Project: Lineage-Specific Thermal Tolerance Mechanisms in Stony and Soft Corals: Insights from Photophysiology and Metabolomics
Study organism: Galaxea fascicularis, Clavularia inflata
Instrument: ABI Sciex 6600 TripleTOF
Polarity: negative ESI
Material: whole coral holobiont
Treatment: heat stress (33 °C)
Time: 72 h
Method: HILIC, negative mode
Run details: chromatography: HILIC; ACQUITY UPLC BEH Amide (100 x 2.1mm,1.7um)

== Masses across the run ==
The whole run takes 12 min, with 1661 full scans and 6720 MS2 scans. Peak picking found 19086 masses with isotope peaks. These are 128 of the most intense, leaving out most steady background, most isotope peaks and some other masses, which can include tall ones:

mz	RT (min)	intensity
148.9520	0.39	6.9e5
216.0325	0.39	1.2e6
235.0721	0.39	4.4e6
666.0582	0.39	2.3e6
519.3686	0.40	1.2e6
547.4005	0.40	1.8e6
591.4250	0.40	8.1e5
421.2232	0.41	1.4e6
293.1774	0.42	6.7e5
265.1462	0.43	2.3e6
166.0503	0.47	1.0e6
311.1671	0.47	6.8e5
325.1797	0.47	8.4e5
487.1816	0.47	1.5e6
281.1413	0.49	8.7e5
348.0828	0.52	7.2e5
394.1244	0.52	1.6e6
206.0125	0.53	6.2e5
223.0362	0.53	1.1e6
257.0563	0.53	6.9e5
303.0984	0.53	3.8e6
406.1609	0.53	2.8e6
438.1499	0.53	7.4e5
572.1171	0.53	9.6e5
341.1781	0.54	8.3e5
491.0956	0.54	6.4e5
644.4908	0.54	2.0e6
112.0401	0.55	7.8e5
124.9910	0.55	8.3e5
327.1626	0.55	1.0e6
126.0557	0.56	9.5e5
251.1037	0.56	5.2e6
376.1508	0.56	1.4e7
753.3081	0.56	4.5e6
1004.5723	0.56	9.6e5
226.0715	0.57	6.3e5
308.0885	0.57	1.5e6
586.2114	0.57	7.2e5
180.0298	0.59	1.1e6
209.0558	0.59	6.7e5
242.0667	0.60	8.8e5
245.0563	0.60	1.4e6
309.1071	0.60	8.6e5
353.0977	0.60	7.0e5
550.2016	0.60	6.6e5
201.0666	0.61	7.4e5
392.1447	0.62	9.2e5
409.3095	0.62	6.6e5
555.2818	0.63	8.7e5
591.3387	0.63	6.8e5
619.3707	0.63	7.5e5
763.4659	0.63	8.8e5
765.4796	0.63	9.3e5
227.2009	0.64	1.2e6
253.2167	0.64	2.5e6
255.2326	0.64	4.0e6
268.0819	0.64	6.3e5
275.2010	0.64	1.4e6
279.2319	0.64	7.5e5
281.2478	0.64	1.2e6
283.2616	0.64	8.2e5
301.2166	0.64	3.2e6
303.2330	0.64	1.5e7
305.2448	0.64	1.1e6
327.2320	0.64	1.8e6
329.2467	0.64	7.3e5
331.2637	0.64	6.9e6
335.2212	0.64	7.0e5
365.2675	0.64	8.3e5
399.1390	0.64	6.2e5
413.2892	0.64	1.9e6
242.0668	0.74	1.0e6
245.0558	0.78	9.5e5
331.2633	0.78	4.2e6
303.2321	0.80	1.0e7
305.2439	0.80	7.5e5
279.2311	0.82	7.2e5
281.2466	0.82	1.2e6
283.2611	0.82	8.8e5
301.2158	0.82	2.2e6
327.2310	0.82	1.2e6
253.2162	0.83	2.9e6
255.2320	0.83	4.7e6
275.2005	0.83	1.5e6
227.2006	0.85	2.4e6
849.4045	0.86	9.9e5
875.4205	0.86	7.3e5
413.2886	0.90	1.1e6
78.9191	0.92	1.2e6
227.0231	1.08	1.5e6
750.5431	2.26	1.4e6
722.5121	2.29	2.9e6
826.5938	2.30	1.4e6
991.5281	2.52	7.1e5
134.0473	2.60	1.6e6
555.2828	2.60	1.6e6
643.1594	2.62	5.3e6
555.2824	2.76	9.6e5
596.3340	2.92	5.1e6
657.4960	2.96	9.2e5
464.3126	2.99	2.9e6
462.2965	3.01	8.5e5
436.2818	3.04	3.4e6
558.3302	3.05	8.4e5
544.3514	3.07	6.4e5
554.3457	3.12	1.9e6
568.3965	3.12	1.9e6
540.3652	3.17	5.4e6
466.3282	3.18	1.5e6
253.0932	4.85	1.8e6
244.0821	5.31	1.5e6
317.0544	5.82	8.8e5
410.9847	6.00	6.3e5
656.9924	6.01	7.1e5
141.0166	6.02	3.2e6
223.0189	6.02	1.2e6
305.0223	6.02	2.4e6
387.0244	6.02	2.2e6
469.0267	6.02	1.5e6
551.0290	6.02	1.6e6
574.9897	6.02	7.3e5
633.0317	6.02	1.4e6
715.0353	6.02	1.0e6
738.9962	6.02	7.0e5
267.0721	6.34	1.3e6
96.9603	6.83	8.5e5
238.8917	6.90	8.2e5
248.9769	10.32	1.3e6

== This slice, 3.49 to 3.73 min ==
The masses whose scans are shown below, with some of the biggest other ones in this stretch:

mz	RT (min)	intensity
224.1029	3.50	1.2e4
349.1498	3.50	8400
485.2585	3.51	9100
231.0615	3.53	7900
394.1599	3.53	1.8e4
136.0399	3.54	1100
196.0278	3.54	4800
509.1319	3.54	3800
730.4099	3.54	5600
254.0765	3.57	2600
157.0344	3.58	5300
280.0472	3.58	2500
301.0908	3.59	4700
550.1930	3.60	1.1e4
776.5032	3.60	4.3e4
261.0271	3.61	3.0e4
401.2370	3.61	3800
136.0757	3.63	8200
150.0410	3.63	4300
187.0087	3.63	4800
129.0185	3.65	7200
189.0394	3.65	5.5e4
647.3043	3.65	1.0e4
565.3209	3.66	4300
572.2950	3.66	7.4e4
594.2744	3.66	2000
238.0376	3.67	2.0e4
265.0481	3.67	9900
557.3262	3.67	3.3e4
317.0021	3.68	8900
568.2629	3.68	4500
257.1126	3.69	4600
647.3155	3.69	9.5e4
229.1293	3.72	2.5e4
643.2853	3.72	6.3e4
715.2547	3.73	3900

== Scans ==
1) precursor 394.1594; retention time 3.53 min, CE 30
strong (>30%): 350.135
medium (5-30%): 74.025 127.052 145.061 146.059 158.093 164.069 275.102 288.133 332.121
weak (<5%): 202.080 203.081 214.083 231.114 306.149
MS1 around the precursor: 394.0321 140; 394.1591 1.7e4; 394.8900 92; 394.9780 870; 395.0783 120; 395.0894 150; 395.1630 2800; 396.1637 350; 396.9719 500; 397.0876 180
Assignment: C18H24N3O7-; most likely C18H25N3O7 as [M-H]-. No structure assigned. Confidence 0.97.
Annotated peaks:
74.025 = C2H4NO2-
127.052 = C5H7N2O2-
145.061 = C5H9N2O3-
158.093 = C6H12N3O2-
203.081 = C11H11N2O2- (C7H13NO5 lost)
214.083 = C8H12N3O4- (C10H12O3 lost)
231.114 = C13H15N2O2- (C5H9NO5 lost)
275.102 = C14H15N2O4- (C4H9NO3 lost)
332.121 = C16H18N3O5- (C2H6O2 lost)
350.135 = C16H20N3O6- (C2H4O lost)
Candidates for C18H25N3O7 [M-H]-, with the chance of each:
Glu-Phe-Thr, CC(O)C(NC(=O)C(Cc1ccccc1)NC(=O)C(N)CCC(=O)O)C(=O)O: 20%
something else: 80%

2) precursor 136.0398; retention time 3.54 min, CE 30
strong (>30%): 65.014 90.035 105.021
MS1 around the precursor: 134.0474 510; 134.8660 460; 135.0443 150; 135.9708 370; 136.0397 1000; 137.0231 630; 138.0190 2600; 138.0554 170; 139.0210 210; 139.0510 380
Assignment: Best ion formula, uncertain: C7H6NO2-. Confidence 0.51.
Annotated peaks:
90.035 = C6H4N- (CH2O2 lost)

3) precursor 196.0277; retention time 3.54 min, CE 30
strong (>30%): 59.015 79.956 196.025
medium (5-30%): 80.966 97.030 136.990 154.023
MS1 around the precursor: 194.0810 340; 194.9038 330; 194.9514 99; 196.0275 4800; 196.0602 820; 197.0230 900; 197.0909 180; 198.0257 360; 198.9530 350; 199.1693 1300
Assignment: C5H10NO5S-; most likely C5H11NO5S as [M-H]-. No structure assigned. Confidence 1.00. Class: Organic sulfonic acids and derivatives.
Annotated peaks:
59.015 = C2H3O2- (C3H7NO3S lost)
80.966 = HO3S- (C5H9NO2 lost)
97.030 = C5H5O2-
136.990 = C3H5O4S- (C2H5NO lost)
Candidates for C5H11NO5S [M-H]-, with the chance of each:
CC(=O)NC(CO)CS(=O)(=O)O (in silico): 6%
3-[acetyl(hydroxy)amino]propane-1-sulfonic acid, CC(=O)N(O)CCCS(=O)(=O)O: 5%
something else: 89%

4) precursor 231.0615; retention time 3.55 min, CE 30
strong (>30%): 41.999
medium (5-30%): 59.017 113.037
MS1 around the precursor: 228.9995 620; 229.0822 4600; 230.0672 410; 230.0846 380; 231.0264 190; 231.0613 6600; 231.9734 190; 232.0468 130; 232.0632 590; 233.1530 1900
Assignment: C8H11N2O6-; most likely C8H12N2O6 as [M-H]-. No structure assigned. Confidence 0.78. Class: Carboxylic acids and derivatives.
Annotated peaks:
41.999 = CNO- (C7H11NO5 lost)
113.037 = C4H5N2O2- (C4H6O4 lost)

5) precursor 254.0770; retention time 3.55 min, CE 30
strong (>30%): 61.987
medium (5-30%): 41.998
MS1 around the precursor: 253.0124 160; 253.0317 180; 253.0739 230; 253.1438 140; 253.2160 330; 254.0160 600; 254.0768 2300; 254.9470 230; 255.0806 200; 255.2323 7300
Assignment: Best ion formula, uncertain: C10H12N3O5-. Confidence 0.62.
Annotated peaks:
41.998 = CNO-

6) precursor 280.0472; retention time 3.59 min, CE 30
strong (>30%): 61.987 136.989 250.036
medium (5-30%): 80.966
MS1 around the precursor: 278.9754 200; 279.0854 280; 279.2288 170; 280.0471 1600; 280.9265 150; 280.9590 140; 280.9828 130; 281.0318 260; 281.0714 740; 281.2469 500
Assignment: Best ion formula, uncertain: C9H14NO7S-. This scan alone may not settle the call. Confidence 0.83.
Annotated peaks:
80.966 = HO3S- (C9H13NO4 lost)

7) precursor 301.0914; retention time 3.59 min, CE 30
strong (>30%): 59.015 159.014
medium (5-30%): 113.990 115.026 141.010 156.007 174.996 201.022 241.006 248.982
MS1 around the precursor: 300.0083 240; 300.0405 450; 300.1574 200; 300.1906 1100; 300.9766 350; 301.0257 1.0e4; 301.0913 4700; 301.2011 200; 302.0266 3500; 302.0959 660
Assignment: Best ion formula, uncertain: C13H17O8-. This scan alone may not settle the call. Confidence 0.79. The spectrum may be mixed.
Annotated peaks:
59.015 = C2H3O2-

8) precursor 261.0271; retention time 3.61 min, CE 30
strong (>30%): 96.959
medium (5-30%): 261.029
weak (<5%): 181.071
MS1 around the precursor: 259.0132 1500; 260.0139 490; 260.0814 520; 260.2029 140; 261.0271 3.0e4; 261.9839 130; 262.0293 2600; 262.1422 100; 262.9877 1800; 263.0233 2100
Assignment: C6H13O9S-; most likely C6H14O9S as [M-H]-. No structure assigned. Confidence 1.00. Class: Organic sulfuric acids and derivatives.
Annotated peaks:
96.959 = HO4S- (C6H12O5 lost)
181.071 = C6H13O6- (SO3 lost)
261.029 = precursor
Candidates for C6H14O9S [M-H]-, with the chance of each:
O=S(=O)(O)OCC(O)C(O)C(O)C(O)CO (in silico): 11%
something else: 89%

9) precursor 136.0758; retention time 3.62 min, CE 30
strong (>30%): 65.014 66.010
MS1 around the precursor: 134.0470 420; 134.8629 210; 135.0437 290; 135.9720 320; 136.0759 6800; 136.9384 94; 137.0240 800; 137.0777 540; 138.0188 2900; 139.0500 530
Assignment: Best ion formula, uncertain: C8H10NO-. This scan alone may not settle the call. Confidence 0.82.

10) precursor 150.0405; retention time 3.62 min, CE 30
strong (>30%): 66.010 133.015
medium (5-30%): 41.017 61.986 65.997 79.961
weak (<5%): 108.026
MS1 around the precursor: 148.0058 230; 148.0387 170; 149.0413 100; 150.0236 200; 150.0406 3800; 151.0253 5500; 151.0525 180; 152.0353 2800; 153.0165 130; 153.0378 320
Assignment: Tentatively guanine, Nc1nc(O)c2[nH]cnc2n1 (C5H5N5O, [M-H]-). Confidence 0.67.
Annotated peaks:
65.997 = C3NO- (C2H4N4 lost)
Candidates for C5H5N5O [M-H]-, with the chance of each:
guanine, Nc1nc(O)c2[nH]cnc2n1: 67%
6-amino-9H-purin-1-ium-1-olate, Nc1c2nc[nH]c2nc[n+]1[O-]: 4%
something else: 29%

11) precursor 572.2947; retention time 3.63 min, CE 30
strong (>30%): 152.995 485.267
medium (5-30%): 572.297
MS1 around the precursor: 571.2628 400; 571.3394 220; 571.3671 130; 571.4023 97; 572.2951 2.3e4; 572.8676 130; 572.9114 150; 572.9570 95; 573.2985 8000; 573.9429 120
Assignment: A weak lead: LPS 22:4, C28H48NO9P, [M-H]-. Confidence 0.55.
Annotated peaks:
152.995 = C3H6O5P-
485.267 = C25H42O7P- (C3H5NO2 lost)
572.297 = precursor

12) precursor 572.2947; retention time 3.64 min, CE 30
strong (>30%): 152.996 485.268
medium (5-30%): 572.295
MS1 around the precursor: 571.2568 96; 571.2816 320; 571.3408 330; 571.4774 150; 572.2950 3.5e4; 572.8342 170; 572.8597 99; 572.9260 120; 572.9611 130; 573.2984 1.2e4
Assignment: A weak lead: LPS 22:4, C28H48NO9P, [M-H]-. Confidence 0.55.
Annotated peaks:
152.996 = C3H6O5P-
485.268 = C25H42O7P- (C3H5NO2 lost)
572.295 = precursor

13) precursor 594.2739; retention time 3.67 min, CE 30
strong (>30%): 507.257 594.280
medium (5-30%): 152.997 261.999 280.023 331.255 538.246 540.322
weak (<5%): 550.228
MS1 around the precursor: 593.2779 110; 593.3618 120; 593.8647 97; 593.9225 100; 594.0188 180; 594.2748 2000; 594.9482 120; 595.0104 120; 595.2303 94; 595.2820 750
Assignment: Appears at about the same time as scan 11, and together they fit one molecule, C28H48NO9P, as [M-H]- there and [M+Na-2H]- here. That would make the ion C28H46NNaO9P-.

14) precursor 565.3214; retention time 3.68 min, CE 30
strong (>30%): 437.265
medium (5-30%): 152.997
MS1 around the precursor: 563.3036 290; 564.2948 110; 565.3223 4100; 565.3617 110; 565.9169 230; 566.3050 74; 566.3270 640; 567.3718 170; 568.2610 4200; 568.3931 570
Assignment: Best ion formula, uncertain: C27H49O12-. This ion alone may not settle the call.

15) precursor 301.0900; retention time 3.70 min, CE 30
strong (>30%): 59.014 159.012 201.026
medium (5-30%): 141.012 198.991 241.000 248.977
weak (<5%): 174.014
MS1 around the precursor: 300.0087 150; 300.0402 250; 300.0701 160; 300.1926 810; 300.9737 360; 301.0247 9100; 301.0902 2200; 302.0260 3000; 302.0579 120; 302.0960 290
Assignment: Best ion formula, uncertain: C13H17O8-. This scan alone may not settle the call. Much of the strong signal is not assigned to this ion. The spectrum may be mixed.

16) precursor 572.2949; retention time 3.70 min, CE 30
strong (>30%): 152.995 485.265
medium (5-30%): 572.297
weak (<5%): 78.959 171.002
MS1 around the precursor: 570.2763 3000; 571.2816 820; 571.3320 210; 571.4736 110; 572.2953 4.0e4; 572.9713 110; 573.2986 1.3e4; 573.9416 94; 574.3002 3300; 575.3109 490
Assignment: A weak lead: LPS 20:1, C26H50NO9P, [M+Na-2H]-. This ion alone may not settle the call. Confidence 0.81.

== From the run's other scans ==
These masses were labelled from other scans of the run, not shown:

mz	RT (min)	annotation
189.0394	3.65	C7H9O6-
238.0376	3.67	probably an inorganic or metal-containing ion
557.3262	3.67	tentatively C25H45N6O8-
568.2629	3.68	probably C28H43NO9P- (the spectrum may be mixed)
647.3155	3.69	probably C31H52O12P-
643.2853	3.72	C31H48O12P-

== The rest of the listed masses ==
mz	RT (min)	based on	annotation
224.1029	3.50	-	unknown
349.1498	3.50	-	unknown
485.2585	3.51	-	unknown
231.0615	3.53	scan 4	probably C8H12N2O6 [M-H]-
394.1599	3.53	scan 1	probably C18H25N3O7 [M-H]-
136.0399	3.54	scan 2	tentatively C7H6NO2-
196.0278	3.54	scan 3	probably C5H11NO5S [M-H]-
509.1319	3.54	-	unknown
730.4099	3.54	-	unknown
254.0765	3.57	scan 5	tentatively C10H12N3O5-
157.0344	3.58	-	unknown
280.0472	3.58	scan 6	tentatively C9H14NO7S-
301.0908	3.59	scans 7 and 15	tentatively C13H17O8- (the spectrum may be mixed)
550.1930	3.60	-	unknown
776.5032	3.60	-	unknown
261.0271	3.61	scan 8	probably C6H14O9S [M-H]-
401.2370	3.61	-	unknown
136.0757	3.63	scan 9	tentatively C8H10NO-
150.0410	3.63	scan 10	tentatively guanine, C5H5N5O [M-H]-
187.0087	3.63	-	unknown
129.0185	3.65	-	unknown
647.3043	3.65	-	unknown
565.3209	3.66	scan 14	tentatively C27H49O12-
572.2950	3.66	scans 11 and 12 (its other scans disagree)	tentatively LPS 22:4, C28H48NO9P [M-H]-
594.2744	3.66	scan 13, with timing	probably [M+Na-2H]- of the molecule that gives 572.2950 (tentatively LPS 22:4)
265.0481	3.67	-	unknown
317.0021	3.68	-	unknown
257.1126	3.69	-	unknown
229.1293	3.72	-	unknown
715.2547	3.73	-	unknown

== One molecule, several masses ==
- At 3.66 min, 2 masses probably come from one molecule, tentatively LPS 22:4 (C28H48NO9P): 572.2950 [M-H]- and 594.2744 [M+Na-2H]-.